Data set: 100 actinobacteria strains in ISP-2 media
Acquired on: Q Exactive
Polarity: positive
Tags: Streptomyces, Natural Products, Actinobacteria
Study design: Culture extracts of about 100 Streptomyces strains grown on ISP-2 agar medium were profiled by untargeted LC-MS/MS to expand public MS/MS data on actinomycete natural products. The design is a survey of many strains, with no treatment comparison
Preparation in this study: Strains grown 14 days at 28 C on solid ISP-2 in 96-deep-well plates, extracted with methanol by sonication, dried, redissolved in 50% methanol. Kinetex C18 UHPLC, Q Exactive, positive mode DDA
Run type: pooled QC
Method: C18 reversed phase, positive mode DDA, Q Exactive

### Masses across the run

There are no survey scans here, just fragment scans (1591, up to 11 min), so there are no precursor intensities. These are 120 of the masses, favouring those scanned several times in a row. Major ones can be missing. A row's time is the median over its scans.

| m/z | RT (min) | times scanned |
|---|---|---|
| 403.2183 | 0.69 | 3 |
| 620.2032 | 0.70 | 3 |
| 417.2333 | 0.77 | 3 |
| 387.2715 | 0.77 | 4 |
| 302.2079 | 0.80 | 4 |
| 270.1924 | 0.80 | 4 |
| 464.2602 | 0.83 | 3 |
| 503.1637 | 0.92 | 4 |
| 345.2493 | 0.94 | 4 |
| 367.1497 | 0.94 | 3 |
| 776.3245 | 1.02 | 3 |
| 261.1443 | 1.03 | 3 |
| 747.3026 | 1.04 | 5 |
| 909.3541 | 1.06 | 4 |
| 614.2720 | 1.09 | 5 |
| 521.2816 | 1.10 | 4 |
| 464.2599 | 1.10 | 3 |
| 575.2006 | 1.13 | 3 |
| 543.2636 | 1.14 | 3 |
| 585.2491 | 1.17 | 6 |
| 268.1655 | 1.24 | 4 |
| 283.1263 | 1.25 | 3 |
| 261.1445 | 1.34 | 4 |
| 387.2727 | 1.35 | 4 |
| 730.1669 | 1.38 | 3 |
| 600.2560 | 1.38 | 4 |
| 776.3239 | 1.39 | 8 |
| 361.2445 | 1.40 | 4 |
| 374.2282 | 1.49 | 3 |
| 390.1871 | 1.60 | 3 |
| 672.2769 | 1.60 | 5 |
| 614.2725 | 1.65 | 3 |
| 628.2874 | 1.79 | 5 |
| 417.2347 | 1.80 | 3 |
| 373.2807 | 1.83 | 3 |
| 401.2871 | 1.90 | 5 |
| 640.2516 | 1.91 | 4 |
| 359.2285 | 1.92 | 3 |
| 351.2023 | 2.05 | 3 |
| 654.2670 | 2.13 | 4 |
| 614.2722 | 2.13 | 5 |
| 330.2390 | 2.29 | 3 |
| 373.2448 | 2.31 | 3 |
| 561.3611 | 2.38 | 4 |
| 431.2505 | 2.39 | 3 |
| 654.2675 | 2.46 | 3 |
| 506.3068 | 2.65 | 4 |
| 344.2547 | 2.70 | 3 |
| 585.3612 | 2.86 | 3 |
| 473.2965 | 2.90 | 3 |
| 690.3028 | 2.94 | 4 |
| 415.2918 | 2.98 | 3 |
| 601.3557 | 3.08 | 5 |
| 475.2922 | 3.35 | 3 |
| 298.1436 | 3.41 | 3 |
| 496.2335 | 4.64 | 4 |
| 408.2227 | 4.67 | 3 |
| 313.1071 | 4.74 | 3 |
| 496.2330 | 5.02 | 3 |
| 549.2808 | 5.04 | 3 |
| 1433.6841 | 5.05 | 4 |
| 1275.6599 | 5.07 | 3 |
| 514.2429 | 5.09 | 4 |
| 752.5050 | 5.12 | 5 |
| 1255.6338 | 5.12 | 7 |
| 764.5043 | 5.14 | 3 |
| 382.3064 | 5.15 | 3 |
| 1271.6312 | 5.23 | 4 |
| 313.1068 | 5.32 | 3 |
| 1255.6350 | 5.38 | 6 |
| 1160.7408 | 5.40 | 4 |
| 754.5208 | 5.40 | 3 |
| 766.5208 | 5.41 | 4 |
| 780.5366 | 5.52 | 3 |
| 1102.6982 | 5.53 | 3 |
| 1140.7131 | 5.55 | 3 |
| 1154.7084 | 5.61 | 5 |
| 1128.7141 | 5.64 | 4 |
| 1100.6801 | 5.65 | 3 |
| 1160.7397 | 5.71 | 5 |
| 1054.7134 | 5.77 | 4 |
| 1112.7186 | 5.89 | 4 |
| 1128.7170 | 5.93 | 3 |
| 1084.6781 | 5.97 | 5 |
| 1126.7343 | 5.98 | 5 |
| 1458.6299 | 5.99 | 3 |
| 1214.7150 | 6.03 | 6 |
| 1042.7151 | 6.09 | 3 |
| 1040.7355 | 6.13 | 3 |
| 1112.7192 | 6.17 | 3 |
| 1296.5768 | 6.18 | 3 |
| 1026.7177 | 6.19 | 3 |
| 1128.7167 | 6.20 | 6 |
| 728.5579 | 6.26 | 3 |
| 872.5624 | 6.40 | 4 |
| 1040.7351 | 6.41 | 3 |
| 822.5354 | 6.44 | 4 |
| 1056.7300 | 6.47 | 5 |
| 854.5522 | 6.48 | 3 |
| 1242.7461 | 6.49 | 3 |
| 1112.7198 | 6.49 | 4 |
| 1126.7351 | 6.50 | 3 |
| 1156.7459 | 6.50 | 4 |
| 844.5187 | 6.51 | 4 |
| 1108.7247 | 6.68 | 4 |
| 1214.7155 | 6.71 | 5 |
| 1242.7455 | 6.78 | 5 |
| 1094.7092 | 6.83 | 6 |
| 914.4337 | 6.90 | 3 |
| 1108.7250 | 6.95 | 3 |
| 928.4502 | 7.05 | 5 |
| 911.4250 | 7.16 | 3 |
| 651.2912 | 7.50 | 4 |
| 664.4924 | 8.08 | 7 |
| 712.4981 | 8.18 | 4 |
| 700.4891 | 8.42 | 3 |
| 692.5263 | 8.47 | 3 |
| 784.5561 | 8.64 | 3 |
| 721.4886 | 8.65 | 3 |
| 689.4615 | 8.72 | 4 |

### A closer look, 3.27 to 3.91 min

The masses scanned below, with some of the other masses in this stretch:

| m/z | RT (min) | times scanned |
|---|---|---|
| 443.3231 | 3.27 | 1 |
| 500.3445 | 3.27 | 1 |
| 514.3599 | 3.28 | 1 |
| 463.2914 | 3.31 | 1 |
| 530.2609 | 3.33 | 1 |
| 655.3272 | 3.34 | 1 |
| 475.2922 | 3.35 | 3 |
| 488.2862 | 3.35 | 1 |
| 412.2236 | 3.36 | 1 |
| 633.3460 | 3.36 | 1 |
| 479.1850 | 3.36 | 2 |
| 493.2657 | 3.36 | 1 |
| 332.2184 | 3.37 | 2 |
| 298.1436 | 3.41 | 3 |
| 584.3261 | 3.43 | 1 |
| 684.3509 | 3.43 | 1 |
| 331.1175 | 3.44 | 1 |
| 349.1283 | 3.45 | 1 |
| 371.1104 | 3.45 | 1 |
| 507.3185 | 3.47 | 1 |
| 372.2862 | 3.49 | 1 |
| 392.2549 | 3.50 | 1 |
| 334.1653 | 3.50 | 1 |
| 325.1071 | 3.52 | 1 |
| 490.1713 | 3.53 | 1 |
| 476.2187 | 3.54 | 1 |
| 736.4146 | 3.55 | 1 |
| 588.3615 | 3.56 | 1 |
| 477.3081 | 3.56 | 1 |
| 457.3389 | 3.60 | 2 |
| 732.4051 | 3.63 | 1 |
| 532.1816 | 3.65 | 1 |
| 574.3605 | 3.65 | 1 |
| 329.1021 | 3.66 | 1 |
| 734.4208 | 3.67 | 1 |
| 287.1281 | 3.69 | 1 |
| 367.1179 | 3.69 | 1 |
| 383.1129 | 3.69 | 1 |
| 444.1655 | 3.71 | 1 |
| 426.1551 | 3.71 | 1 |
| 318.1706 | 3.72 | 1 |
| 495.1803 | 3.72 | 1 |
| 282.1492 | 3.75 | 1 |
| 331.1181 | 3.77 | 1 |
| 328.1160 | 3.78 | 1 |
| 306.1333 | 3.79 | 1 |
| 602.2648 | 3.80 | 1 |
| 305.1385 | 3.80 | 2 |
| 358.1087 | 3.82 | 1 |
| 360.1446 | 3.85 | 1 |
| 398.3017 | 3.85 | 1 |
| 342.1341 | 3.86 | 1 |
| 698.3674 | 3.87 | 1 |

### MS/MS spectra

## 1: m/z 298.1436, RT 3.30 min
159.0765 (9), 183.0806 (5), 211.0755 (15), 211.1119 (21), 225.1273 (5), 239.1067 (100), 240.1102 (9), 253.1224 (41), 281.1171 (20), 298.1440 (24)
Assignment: Fragment formulas: 253.1224 C17H17O2+, 239.1067 C16H15O2+, 211.1119 C15H15O+. The ion is C18H20NO3+.

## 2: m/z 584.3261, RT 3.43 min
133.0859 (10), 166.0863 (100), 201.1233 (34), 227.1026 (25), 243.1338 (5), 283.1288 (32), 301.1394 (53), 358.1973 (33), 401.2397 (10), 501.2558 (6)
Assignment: Fragments: 301.1394 C13H21N2O6+, 201.1233 C9H17N2O3+, 166.0863 C9H12NO2+. The ion is C27H46N5O9+.

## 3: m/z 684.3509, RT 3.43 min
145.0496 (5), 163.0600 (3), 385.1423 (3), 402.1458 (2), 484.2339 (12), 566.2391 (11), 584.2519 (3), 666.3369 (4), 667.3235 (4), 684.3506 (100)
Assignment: Mass differences fit NH3 to 667.3235. Small ions: 163.0600 C6H11O5+, 145.0496 C6H9O4+. Ranked ion formulas (unconfirmed): C36H50N3O10+ 0.17. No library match.

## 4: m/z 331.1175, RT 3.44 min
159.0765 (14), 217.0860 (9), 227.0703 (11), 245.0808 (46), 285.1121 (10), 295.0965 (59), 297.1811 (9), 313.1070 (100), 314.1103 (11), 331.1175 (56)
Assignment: Fragment formulas: 313.1070 C18H17O5+, 295.0965 C18H15O4+, 245.0808 C14H13O4+, 227.0703 C14H11O3+. The ion is C18H19O6+.

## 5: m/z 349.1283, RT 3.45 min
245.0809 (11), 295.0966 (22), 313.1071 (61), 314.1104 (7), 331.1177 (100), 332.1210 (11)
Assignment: Fragment formulas: 331.1177 C18H19O6+, 313.1071 C18H17O5+. Ion C18H21O7+, likely [M+H]+ of C18H20O7; structure open.
Structure candidates for C18H20O7 [M+H]+, most likely first:
  19% 15-O-desmethyl-(5Z)-7-oxozeaenol, CC1CC=CC(=O)C(O)C(O)CC=Cc2cc(O)cc(O)c2C(=O)O1
  81% other

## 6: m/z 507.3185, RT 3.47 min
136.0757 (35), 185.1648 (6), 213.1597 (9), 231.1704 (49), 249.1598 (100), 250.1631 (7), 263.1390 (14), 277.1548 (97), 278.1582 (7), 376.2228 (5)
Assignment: Small ions: 136.0757 C8H10NO+. Ranked ion formulas (unconfirmed): C26H43N4O6+ 0.15. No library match.

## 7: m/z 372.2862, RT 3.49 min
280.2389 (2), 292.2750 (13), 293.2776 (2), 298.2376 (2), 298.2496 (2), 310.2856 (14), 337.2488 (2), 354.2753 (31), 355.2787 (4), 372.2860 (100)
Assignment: Assigned ions: 354.2753 C19H36N3O3+, 310.2856 C18H36N3O+, 298.2376 C17H32NO3+, 292.2750 C18H34N3+. Ion C19H38N3O4+, likely [M+H]+ of C19H37N3O4; structure open.

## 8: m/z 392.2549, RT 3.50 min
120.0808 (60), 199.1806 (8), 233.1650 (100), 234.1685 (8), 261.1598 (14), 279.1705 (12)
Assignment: Fragments: 261.1598 C15H21N2O2+, 233.1650 C14H21N2O+, 120.0808 C8H10N+. Tentatively Phe-Leu-Leu, CC(C)CC(NC(=O)C(CC(C)C)NC(=O)C(N)Cc1ccccc1)C(=O)O or a related isomer (C21H33N3O4, [M+H]+).
Structure candidates for C21H33N3O4 [M+H]+, most likely first:
  34% Phe-Leu-Leu, CC(C)CC(NC(=O)C(CC(C)C)NC(=O)C(N)Cc1ccccc1)C(=O)O
  14% Phe-Leu-Ile, CCC(C)C(NC(=O)C(CC(C)C)NC(=O)C(N)Cc1ccccc1)C(=O)O
  8% Phe-Ile-Leu, CCC(C)C(NC(=O)C(N)Cc1ccccc1)C(=O)NC(CC(C)C)C(=O)O
  5% Phe-Ile-Ile, CCC(C)C(NC(=O)C(NC(=O)C(N)Cc1ccccc1)C(C)CC)C(=O)O
  39% other

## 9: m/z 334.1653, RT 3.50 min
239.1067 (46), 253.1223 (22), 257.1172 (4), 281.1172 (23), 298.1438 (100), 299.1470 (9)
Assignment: Mass differences fit 2 H2O to 298.1438. Fragment formulas: 298.1438 C18H20NO3+, 281.1172 C18H17O3+, 239.1067 C16H15O2+. Best ion formula, uncertain: C18H24NO5+.

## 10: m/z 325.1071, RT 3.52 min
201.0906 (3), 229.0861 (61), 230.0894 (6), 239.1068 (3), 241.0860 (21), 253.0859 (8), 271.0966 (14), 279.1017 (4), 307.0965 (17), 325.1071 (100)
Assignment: Fragment formulas: 307.0965 C19H15O4+, 279.1017 C18H15O3+, 271.0966 C16H15O4+, 253.0859 C16H13O3+, 241.0860 C15H13O3+, 229.0861 C14H13O3+. The ion is C19H17O5+.

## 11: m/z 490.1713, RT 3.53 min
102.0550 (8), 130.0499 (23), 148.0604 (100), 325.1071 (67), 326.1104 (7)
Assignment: Small ions: 148.0604 C5H10NO4+, 130.0499 C5H8NO3+, 102.0550 C4H8NO2+. Ranked ion formulas (unconfirmed): C16H34N3O10P2+ 0.43. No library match.

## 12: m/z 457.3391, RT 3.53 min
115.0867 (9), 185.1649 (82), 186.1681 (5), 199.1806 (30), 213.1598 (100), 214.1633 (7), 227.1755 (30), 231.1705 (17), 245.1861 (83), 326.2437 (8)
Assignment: Assigned product ions: 245.1861 C12H25N2O3+, 213.1598 C11H21N2O2+. Ion C23H45N4O5+, likely [M+H]+ of C23H44N4O5; structure open.

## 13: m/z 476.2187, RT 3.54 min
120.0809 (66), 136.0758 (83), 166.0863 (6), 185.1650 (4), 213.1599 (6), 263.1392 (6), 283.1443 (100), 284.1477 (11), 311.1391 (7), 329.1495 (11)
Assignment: Peaks explained: 283.1443 C17H19N2O2+, 136.0758 C8H10NO+. Ion C27H30N3O5+, likely [M+H]+ of C27H29N3O5; structure open.
Structure candidates for C27H29N3O5 [M+H]+, most likely first:
  49% Phe-Tyr-Phe, NC(Cc1ccccc1)C(=O)NC(Cc1ccc(O)cc1)C(=O)NC(Cc1ccccc1)C(=O)O
  13% Tyr-Phe-Phe, NC(Cc1ccc(O)cc1)C(=O)NC(Cc1ccccc1)C(=O)NC(Cc1ccccc1)C(=O)O
  11% Phe-Phe-Tyr, NC(Cc1ccccc1)C(=O)NC(Cc1ccccc1)C(=O)NC(Cc1ccc(O)cc1)C(=O)O
  27% other

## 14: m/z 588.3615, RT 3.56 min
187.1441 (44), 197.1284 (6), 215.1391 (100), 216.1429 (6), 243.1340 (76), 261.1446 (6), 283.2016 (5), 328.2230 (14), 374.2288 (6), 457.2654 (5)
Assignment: Fragments: 374.2288 C17H32N3O6+, 328.2230 C16H30N3O4+, 261.1446 C11H21N2O5+, 243.1340 C11H19N2O4+, 215.1391 C10H19N2O3+, 187.1441 C9H19N2O2+. Ion C27H50N5O9+, likely [M+H]+ of C27H49N5O9; structure open.

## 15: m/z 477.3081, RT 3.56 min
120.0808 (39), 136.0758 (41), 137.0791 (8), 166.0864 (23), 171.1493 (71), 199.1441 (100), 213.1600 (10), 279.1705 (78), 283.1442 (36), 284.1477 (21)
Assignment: Assigned ions: 279.1705 C15H23N2O3+, 199.1441 C10H19N2O2+, 171.1493 C9H19N2O+, 136.0758 C8H10NO+. Ion C25H41N4O5+, likely [M+H]+ of C25H40N4O5; structure open.

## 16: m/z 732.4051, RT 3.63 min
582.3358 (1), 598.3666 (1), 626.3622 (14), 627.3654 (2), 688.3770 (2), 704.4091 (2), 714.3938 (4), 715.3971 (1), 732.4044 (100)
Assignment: Mass differences fit H2O to 714.3938, CO to 704.4091. No confident formula. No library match.

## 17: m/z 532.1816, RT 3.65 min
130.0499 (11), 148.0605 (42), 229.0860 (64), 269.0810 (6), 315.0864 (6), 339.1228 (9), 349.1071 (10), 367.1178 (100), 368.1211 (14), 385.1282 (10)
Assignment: Ranked ion formulas (unconfirmed): C26H30NO11+ 0.84. Under C26H30NO11+: assigned ions: 385.1282 C21H21O7+, 367.1178 C21H19O6+, 349.1071 C21H17O5+, 229.0860 C14H13O3+. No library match.

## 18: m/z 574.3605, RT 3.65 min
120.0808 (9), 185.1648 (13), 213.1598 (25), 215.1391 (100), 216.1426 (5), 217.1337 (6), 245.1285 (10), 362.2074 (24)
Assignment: Fragments: 362.2074 C19H28N3O4+, 215.1391 C10H19N2O3+, 213.1598 C11H21N2O2+, 185.1648 C10H21N2O+. Ion C30H48N5O6+, likely [M+H]+ of C30H47N5O6; structure open.

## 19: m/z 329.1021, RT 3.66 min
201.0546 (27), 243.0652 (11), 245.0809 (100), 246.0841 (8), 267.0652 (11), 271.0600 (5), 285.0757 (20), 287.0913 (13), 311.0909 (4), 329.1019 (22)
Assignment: Fragments: 287.0913 C16H15O5+, 285.0757 C16H13O5+, 267.0652 C16H11O4+, 245.0809 C14H13O4+, 243.0652 C14H11O4+, 201.0546 C12H9O3+. Ion C18H17O6+, likely [M+H]+ of C18H16O6; structure open.
Structure candidates for C18H16O6 [M+H]+, most likely first:
  19% CC(O)Cc1cc(=O)c2c(Cc3cc(O)cc(=O)o3)cccc2o1 (in silico)
  81% other

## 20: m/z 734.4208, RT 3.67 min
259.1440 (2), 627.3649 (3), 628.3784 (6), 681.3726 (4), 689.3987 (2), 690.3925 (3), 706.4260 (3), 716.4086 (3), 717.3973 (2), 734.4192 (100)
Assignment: Mass differences fit H2O to 716.4086, CO to 706.4260, CH3NO to 689.3987. No confident formula. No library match.

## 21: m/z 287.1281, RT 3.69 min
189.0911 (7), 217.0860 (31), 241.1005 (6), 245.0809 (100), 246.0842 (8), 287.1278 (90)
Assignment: Fragments: 245.0809 C14H13O4+, 217.0860 C13H13O3+, 189.0911 C12H13O2+. The ion is C17H19O4+.

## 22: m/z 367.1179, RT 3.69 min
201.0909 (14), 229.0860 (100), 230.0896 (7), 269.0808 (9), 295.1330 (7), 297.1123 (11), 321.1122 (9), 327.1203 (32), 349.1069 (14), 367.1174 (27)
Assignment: Assigned ions: 349.1069 C21H17O5+, 321.1122 C20H17O4+, 297.1123 C18H17O4+, 269.0808 C16H13O4+, 229.0860 C14H13O3+, 201.0909 C13H13O2+. The ion is C21H19O6+.

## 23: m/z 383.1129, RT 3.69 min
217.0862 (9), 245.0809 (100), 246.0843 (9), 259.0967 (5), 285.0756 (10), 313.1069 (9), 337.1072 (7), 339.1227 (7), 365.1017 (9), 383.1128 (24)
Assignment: Assigned ions: 365.1017 C21H17O6+, 339.1227 C20H19O5+, 313.1069 C18H17O5+, 285.0756 C16H13O5+, 245.0809 C14H13O4+, 217.0862 C13H13O3+. The ion is C21H19O7+.

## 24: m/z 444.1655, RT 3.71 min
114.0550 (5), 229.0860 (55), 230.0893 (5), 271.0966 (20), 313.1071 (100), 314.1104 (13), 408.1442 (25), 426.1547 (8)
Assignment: Mass differences fit 2 H2O to 408.1442. Fragment formulas: 426.1547 C23H24NO7+, 408.1442 C23H22NO6+, 313.1071 C18H17O5+, 271.0966 C16H15O4+, 229.0860 C14H13O3+, 114.0550 C5H8NO2+. Best ion formula, uncertain: C23H26NO8+.

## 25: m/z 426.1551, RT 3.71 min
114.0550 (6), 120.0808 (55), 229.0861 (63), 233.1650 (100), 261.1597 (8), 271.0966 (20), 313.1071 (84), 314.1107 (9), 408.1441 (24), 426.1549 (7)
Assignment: Mass differences fit H2O to 408.1441. Small ions: 120.0808 C8H10N+, 114.0550 C5H8NO2+. No confident formula. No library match.

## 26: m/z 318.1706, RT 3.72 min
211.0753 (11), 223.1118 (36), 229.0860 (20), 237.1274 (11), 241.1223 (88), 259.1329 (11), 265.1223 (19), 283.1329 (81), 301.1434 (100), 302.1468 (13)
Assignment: Fragment formulas: 301.1434 C18H21O4+, 241.1223 C16H17O2+. Best ion formula, uncertain: C18H24NO4+.

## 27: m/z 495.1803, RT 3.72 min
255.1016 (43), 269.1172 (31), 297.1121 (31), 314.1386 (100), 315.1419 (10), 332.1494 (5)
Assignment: Ranked ion formulas (unconfirmed): C23H31N2O8S+ 0.21. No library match.

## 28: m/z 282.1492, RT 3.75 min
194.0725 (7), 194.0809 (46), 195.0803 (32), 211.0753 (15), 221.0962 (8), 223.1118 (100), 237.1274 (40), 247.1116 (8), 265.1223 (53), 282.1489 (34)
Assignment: Assigned product ions: 265.1223 C18H17O2+, 237.1274 C17H17O+, 223.1118 C16H15O+. The ion is C18H20NO2+.

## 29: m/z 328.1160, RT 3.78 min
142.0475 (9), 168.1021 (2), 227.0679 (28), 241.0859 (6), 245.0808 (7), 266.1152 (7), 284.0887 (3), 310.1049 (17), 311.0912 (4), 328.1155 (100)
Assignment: Assigned product ions: 310.1049 C16H17NNaO4+, 266.1152 C15H17NNaO2+, 245.0808 C14H13O4+, 241.0859 C15H13O3+, 227.0679 C12H12NaO3+, 142.0475 C4H9NNaO3+. Ion C16H19NNaO5+, likely [M+Na]+ of C16H19NO5; structure open.

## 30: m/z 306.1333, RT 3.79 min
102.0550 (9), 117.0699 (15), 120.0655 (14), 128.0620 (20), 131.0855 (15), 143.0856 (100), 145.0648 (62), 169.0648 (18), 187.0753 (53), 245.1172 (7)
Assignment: Elutes with scan 29, and together they fit one molecule, C16H19NO5, as [M+Na]+ there and [M+H]+ here. The ion is then C16H20NO5+.

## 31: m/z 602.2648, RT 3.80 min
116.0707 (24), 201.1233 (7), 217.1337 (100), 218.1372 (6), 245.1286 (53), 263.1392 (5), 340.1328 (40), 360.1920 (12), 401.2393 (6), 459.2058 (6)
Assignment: Fragments: 340.1328 C15H22N3O4S+, 245.1286 C14H17N2O2+, 217.1337 C13H17N2O+. Ion C29H40N5O7S+, likely [M+H]+ of C29H39N5O7S; structure open.
Structure candidates for C29H39N5O7S [M+H]+, most likely first:
  22% CSCCC(NC(=O)C1CCC(=O)N1)C(=O)N1CCCC1C(=O)NC(Cc1ccccc1)C(=O)N1CCCC1C(=O)O (in silico)
  78% other

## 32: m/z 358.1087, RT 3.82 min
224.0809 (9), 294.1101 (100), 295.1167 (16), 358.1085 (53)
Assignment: Ranked ion formulas (unconfirmed): C17H21NNaO4S+ 0.10. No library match.

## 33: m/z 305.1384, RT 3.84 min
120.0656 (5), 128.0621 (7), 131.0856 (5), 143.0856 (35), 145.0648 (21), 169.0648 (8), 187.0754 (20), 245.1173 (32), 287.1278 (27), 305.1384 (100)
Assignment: Assigned product ions: 287.1278 C17H19O4+, 245.1173 C15H17O3+, 145.0648 C10H9O+, 143.0856 C11H11+. The ion is C17H21O5+.

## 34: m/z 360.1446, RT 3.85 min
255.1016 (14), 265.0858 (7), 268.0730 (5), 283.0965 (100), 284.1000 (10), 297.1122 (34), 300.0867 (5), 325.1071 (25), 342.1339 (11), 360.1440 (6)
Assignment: Fragments: 342.1339 C19H20NO5+, 325.1071 C19H17O5+, 297.1122 C18H17O4+, 283.0965 C17H15O4+, 265.0858 C17H13O3+, 255.1016 C16H15O3+. The ion is C19H22NO6+.

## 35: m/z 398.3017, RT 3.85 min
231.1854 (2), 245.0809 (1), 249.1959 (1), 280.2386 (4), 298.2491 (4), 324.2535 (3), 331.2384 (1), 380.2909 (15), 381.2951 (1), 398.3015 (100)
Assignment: Fragment formulas: 380.2909 C21H38N3O3+, 324.2535 C19H34NO3+, 298.2491 C16H32N3O2+, 280.2386 C16H30N3O+. Ion C21H40N3O4+, likely [M+H]+ of C21H39N3O4; structure open.

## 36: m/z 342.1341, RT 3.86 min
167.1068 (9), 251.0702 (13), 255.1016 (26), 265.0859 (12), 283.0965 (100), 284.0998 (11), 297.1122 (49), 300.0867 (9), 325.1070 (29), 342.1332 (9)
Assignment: Fragment formulas: 325.1070 C19H17O5+, 297.1122 C18H17O4+, 283.0965 C17H15O4+, 255.1016 C16H15O3+. Best ion formula, uncertain: C19H20NO5+.

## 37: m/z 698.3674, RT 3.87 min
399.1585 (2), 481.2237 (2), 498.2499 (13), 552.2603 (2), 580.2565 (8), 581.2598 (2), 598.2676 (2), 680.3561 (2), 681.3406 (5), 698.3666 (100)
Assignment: Fragments: 681.3406 C35H46FN6O7+, 598.2676 C30H37FN5O7+, 580.2565 C30H35FN5O6+. Formula only (level 4): ion C35H49FN7O7+; adduct uncertain.

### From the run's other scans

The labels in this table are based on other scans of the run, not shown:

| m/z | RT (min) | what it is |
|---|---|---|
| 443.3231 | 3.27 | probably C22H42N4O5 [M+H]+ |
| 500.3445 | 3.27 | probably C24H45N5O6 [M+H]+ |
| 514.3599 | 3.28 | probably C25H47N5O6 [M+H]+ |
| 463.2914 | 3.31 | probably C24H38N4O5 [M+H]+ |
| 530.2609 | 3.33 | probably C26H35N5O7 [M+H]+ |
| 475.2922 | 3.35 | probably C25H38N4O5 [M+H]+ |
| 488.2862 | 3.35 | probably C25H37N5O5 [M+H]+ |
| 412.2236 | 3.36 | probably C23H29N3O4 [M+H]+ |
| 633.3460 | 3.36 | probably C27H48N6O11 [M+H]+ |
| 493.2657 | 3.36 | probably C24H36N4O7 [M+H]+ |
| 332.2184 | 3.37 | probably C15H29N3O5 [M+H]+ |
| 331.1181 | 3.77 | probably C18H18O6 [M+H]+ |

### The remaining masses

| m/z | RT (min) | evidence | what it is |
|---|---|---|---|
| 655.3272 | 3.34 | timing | probably [M+Na]+ of the molecule that gives 633.3460 (C27H48N6O11) |
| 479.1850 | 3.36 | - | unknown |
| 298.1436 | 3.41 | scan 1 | C18H20NO3+ |
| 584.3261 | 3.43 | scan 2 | C27H46N5O9+ |
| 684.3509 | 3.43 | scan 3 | unknown |
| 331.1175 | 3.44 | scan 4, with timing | probably [M+H-H2O]+ of the molecule that gives 349.1283 (C18H20O7) |
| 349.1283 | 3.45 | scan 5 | probably C18H20O7 [M+H]+ |
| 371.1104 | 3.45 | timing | probably [M+Na]+ of the molecule that gives 349.1283 (C18H20O7) |
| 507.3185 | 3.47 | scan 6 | unknown |
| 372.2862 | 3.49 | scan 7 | probably C19H37N3O4 [M+H]+ |
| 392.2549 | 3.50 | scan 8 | tentatively Phe-Leu-Leu or an isomer, C21H33N3O4 [M+H]+ |
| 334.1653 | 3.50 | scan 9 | tentatively C18H24NO5+ |
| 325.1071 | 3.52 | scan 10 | C19H17O5+ |
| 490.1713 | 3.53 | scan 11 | unknown |
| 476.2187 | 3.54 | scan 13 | probably C27H29N3O5 [M+H]+ |
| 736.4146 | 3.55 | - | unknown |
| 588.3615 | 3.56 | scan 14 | probably C27H49N5O9 [M+H]+ |
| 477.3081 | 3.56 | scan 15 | probably C25H40N4O5 [M+H]+ |
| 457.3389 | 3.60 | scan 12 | probably C23H44N4O5 [M+H]+ |
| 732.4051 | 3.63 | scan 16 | unknown |
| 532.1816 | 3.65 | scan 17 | unknown |
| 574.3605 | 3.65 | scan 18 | probably C30H47N5O6 [M+H]+ |
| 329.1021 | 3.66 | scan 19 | probably C18H16O6 [M+H]+ |
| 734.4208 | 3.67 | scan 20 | unknown |
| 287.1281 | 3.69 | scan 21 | C17H19O4+ |
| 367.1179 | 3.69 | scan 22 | C21H19O6+ |
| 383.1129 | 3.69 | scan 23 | C21H19O7+ |
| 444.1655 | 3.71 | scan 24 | tentatively C23H26NO8+ |
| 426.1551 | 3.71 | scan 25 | unknown |
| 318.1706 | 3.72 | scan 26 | tentatively C18H24NO4+ |
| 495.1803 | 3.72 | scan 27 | unknown |
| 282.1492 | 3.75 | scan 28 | C18H20NO2+ |
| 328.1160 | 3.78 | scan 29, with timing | probably [M+Na]+ of the molecule that gives 306.1333 (C16H19NO5) |
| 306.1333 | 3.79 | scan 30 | probably C16H19NO5 [M+H]+ |
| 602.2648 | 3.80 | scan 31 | probably C29H39N5O7S [M+H]+ |
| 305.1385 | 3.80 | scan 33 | C17H21O5+ |
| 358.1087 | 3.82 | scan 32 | unknown |
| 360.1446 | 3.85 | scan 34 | C19H22NO6+ |
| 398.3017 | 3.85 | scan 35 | probably C21H39N3O4 [M+H]+ |
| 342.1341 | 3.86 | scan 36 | tentatively C19H20NO5+ |
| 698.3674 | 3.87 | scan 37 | C35H49FN7O7+ |

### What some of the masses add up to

- At 3.36 min, 2 masses probably come from one molecule, C27H48N6O11: 633.3460 [M+H]+ and 655.3272 [M+Na]+.
- At 3.45 min, 3 masses probably come from one molecule, C18H20O7: 349.1283 [M+H]+, 371.1104 [M+Na]+ and 331.1175 [M+H-H2O]+.
- At 3.79 min, 2 masses probably come from one molecule, C16H19NO5: 306.1333 [M+H]+ and 328.1160 [M+Na]+.